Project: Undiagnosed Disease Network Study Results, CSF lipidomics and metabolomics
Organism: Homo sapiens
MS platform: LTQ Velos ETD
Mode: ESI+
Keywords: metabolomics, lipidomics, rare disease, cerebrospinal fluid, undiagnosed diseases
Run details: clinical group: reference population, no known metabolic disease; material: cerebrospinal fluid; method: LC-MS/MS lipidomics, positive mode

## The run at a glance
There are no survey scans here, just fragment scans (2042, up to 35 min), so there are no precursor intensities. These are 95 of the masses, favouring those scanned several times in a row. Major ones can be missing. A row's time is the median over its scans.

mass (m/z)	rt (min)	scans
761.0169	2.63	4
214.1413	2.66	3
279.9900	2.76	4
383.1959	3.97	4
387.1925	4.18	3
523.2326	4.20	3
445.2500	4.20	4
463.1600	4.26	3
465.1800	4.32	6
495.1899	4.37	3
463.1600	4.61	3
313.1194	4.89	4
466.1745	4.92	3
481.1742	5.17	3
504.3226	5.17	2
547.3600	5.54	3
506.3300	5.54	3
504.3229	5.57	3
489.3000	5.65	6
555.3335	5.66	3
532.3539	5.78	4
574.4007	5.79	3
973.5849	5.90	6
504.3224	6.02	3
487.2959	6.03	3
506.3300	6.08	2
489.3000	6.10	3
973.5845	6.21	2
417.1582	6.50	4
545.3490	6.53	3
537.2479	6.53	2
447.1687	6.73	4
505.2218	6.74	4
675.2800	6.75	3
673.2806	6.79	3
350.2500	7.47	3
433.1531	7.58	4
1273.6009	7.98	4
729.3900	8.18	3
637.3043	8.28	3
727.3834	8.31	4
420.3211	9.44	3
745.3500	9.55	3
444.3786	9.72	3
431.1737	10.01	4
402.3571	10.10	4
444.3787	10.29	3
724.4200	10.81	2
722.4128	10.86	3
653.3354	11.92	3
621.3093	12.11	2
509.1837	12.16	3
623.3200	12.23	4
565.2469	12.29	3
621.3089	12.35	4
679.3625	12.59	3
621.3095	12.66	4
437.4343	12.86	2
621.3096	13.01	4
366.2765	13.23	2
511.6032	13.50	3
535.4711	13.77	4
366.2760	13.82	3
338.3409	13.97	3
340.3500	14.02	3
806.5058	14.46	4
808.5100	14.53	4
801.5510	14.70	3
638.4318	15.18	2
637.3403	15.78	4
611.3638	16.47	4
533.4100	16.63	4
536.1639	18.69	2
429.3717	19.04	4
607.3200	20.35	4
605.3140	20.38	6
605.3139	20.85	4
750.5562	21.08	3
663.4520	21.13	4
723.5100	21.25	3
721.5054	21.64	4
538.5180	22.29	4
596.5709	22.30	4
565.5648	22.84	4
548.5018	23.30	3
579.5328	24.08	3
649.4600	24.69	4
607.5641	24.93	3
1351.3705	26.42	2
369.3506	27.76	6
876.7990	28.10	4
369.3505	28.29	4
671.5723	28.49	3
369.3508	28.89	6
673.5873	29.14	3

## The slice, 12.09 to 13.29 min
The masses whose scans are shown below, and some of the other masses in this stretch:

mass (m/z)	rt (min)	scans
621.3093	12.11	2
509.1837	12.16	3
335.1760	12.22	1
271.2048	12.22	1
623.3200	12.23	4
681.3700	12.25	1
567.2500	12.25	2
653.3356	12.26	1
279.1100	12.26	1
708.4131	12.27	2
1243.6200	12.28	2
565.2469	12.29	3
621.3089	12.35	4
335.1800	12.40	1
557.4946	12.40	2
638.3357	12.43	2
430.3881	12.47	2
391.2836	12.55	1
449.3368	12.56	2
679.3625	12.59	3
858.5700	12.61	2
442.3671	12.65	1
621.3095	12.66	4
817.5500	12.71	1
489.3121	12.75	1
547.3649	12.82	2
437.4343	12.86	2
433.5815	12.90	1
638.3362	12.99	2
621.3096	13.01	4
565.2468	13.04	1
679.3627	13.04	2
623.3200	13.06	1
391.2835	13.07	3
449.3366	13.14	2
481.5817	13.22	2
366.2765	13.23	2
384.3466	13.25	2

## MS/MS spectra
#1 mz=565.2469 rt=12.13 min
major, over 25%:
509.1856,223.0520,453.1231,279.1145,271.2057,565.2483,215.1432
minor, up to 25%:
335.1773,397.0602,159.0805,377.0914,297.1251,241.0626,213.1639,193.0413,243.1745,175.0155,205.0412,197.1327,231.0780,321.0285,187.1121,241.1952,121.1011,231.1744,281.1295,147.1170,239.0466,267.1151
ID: Ion formula probably C29H43O7P2+.
Peaks:
159.0805 C11H11O+
213.1639 C16H21+
215.1432 C15H19O+
223.0520 C11H12O3P+
241.0626 C11H14O4P+
243.1745 C17H23O+
271.2057 C19H27O+
279.1145 C15H20O3P+
297.1251 C15H22O4P+
335.1773 C19H28O3P+
377.0914 C15H23O7P2+ (loss of C14H20)
397.0602 C17H19O7P2+ (loss of C12H24)
453.1231 C21H27O7P2+ (loss of C8H16)
509.1856 C25H35O7P2+ (loss of C4H8)
565.2483 C29H43O7P2+ precursor

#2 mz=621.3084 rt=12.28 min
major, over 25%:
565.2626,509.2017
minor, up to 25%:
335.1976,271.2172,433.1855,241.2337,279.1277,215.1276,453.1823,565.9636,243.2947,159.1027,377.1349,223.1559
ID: The ion is C33H51O7P2+. This scan alone may not settle the call.

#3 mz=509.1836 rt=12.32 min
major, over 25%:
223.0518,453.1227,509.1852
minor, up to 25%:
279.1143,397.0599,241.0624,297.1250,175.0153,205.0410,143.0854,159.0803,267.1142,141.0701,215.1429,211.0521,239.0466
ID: Likely metal adduct ion.

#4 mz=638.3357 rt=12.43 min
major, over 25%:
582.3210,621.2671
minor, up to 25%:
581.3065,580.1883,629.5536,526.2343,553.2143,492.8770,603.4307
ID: Ion formula probably C33H54NO7P2+. Another ion of the same compound would help confirm this.
Peaks:
582.3210 C31H52O6P2+•

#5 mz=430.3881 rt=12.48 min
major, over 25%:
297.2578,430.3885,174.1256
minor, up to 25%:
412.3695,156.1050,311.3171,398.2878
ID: The ion is C25H52NO4+. This scan alone may not settle the call.

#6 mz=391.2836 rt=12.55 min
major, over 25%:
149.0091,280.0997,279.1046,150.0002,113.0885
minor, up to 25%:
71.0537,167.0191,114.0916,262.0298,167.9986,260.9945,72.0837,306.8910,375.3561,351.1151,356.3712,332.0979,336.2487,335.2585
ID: The ion is C24H39O4+. This scan alone may not settle the call. Much of the strong signal is not assigned to this ion.

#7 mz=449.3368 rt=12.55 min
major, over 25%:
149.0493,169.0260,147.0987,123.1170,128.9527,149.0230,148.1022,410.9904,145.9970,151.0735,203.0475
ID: Ion formula probably C26H45N2O4+. This scan alone may not settle the call.

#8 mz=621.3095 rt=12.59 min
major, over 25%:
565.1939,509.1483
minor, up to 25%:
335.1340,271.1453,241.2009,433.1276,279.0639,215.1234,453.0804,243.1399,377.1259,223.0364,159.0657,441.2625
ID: The ion is C33H51O7P2+. This scan alone may not settle the call. Much of the strong signal is not assigned to this ion.

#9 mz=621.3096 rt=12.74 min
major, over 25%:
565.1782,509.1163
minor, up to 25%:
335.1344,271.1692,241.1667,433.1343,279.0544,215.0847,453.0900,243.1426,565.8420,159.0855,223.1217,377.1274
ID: The ion is C33H51O7P2+. This scan alone may not settle the call. Much of the strong signal is not assigned to this ion.

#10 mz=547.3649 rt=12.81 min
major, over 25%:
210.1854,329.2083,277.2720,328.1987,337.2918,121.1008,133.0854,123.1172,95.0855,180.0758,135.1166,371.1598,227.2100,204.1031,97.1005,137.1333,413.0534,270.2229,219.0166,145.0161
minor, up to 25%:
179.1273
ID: Small ions: 135.1166 C10H15+, 123.1172 C9H15+, 121.1008 C9H13+, 97.1005 C7H13+, 95.0855 C7H11+. Formula: undetermined. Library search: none.

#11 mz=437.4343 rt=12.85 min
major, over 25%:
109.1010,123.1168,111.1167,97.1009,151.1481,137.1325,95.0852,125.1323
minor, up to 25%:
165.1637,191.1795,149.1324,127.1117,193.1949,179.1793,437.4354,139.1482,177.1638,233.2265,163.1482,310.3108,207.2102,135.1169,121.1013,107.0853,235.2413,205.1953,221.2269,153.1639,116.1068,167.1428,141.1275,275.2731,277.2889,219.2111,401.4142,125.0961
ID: The ion is C29H57O2+.
Peaks:
95.0852 C7H11+
97.1009 C7H13+
107.0853 C8H11+
109.1010 C8H13+
111.1167 C8H15+
121.1013 C9H13+
123.1168 C9H15+
125.1323 C9H17+
127.1117 C8H15O+
135.1169 C10H15+
137.1325 C10H17+
139.1482 C10H19+
149.1324 C11H17+
151.1481 C11H19+
163.1482 C12H19+
165.1637 C12H21+
177.1638 C13H21+
179.1793 C13H23+
191.1795 C14H23+
193.1949 C14H25+
207.2102 C15H27+
233.2265 C17H29+
437.4354 C29H57O2+ precursor

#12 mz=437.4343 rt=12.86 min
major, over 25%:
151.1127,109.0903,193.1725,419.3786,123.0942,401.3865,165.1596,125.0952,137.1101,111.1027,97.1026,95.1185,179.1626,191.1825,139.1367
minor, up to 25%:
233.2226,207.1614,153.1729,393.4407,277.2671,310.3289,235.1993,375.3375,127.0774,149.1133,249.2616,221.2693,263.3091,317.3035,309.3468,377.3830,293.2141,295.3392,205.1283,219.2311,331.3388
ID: The ion is C29H57O2+. This scan alone may not settle the call. Much of the strong signal is not assigned to this ion.

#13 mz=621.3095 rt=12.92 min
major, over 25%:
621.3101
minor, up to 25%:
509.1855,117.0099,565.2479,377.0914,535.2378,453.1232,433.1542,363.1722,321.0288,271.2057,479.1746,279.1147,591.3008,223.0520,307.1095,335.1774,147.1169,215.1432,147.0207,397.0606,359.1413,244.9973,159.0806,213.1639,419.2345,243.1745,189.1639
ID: [M+H]+ of C33H50O7P2; best candidate, uncertain: CC(C)(C)c1ccc(OP2OCC3(CO2)COP(=O)(Oc2ccc(C(C)(C)C)cc2C(C)(C)C)OC3)c(C(C)(C)C)c1.
Peaks:
147.0207 C5H8O3P+
147.1169 C11H15+
159.0806 C11H11O+
213.1639 C16H21+
215.1432 C15H19O+
223.0520 C11H12O3P+
244.9973 C5H11O7P2+
271.2057 C19H27O+
279.1147 C15H20O3P+
307.1095 C16H20O4P+
321.0288 C11H15O7P2+
359.1413 C20H24O4P+
363.1722 C20H28O4P+
377.0914 C15H23O7P2+
397.0606 C17H19O7P2+
433.1542 C19H31O7P2+ (loss of C14H20)
453.1232 C21H27O7P2+ (loss of C12H24)
479.1746 C24H33O6P2+ (loss of C9H18O)
509.1855 C25H35O7P2+ (loss of C8H16)
535.2378 C28H41O6P2+ (loss of C5H10O)
565.2479 C29H43O7P2+ (loss of C4H8)
591.3008 C32H49O6P2+ (loss of CH2O)
621.3101 C33H51O7P2+ precursor
Chance of each structure for C33H50O7P2 [M+H]+:
CC(C)(C)c1ccc(OP2OCC3(CO2)COP(=O)(Oc2ccc(C(C)(C)C)cc2C(C)(C)C)OC3)c(C(C)(C)C)c1 0.55
other 0.45

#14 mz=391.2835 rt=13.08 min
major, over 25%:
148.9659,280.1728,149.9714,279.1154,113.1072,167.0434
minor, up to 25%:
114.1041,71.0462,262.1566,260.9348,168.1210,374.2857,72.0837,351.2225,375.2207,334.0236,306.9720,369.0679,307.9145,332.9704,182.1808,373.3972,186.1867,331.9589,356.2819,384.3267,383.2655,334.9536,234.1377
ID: Ion formula probably C24H39O4+. This scan alone may not settle the call. Much of the strong signal is not assigned to this ion.

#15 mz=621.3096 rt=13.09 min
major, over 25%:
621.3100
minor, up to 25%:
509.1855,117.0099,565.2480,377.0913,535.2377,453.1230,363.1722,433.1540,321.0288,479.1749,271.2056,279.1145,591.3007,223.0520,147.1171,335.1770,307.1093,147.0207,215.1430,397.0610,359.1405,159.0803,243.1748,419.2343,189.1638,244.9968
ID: [M+H]+ of C33H50O7P2; best candidate, uncertain: CC(C)(C)c1ccc(OP2OCC3(CO2)COP(=O)(Oc2ccc(C(C)(C)C)cc2C(C)(C)C)OC3)c(C(C)(C)C)c1.
Peaks:
147.0207 C5H8O3P+
147.1171 C11H15+
215.1430 C15H19O+
223.0520 C11H12O3P+
271.2056 C19H27O+
279.1145 C15H20O3P+
307.1093 C16H20O4P+
321.0288 C11H15O7P2+
335.1770 C19H28O3P+
359.1405 C20H24O4P+
363.1722 C20H28O4P+
377.0913 C15H23O7P2+
397.0610 C17H19O7P2+
433.1540 C19H31O7P2+ (loss of C14H20)
453.1230 C21H27O7P2+ (loss of C12H24)
479.1749 C24H33O6P2+ (loss of C9H18O)
509.1855 C25H35O7P2+ (loss of C8H16)
535.2377 C28H41O6P2+ (loss of C5H10O)
565.2480 C29H43O7P2+ (loss of C4H8)
591.3007 C32H49O6P2+ (loss of CH2O)
621.3100 C33H51O7P2+ precursor
Chance of each structure for C33H50O7P2 [M+H]+:
CC(C)(C)c1ccc(OP2OCC3(CO2)COP(=O)(Oc2ccc(C(C)(C)C)cc2C(C)(C)C)OC3)c(C(C)(C)C)c1 0.55
other 0.45

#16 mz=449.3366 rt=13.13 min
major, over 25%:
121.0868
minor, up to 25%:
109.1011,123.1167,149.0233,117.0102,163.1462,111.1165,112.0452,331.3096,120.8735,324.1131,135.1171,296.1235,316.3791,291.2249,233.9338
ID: Ion formula probably C26H45N2O4+. This scan alone may not settle the call.

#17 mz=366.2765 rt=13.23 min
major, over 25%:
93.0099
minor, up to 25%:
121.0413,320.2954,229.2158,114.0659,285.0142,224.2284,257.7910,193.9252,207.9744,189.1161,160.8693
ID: Formula candidates: C18H41NO4P+, score 0.09. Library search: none.

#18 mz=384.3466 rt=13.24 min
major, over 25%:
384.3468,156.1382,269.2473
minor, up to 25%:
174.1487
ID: Ion C23H46NO3+, likely [M+H]+ of C23H45NO3; structure open.
Peaks:
156.1382 C9H18NO+
174.1487 C9H20NO2+
269.2473 C17H33O2+ (loss of C6H13NO)
384.3468 C23H46NO3+ precursor

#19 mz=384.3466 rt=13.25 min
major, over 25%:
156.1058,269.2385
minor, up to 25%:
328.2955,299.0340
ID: The ion is C23H46NO3+. This scan alone may not settle the call. Much of the strong signal is not assigned to this ion.

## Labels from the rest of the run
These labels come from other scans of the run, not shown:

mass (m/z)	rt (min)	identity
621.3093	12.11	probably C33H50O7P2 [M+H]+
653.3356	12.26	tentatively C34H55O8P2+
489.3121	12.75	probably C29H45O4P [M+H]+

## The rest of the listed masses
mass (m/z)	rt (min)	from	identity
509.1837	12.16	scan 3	probably a metal adduct ion
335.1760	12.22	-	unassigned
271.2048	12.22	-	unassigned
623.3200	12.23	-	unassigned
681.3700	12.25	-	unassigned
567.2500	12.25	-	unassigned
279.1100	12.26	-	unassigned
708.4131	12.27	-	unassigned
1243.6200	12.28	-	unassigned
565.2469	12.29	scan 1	tentatively C29H43O7P2+
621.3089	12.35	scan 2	probably C33H51O7P2+
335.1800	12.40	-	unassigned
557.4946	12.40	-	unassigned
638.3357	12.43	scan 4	tentatively C33H54NO7P2+
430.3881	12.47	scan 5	probably C25H52NO4+
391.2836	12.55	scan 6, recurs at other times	probably C24H39O4+ (the spectrum may be mixed) (perhaps background, or a peak's tail)
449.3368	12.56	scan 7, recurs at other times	tentatively C26H45N2O4+ (perhaps background, or a peak's tail)
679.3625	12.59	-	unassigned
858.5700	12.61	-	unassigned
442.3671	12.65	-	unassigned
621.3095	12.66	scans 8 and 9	probably C33H51O7P2+ (the spectrum may be mixed)
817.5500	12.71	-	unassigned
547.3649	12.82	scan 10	unassigned
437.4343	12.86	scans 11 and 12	C29H57O2+
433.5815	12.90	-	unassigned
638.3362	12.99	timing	probably [M+NH4]+ of the molecule that gives 621.3096 (C33H50O7P2), usually a lab contaminant
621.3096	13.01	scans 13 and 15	tentatively CC(C)(C)c1ccc(OP2OCC3(CO2)COP(=O)(Oc2ccc(C(C)(C)C)cc2C(C)(C)C)OC3)c(C(C)(C)C)c1, C33H50O7P2 [M+H]+, usually a lab contaminant
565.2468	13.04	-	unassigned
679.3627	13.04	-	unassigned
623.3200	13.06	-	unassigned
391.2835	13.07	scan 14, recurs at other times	tentatively C24H39O4+ (the spectrum may be mixed) (perhaps background, or a peak's tail)
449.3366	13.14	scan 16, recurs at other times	tentatively C26H45N2O4+ (perhaps background, or a peak's tail)
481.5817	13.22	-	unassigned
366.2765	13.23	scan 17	unassigned
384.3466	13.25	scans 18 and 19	probably C23H45NO3 [M+H]+

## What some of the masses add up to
- At 13.01 min, 2 masses probably come from one molecule, tentatively CC(C)(C)c1ccc(OP2OCC3(CO2)COP(=O)(Oc2ccc(C(C)(C)C)cc2C(C)(C)C)OC3)c(C(C)(C)C)c1 (C33H50O7P2), usually a lab contaminant: 621.3096 [M+H]+ and 638.3362 [M+NH4]+.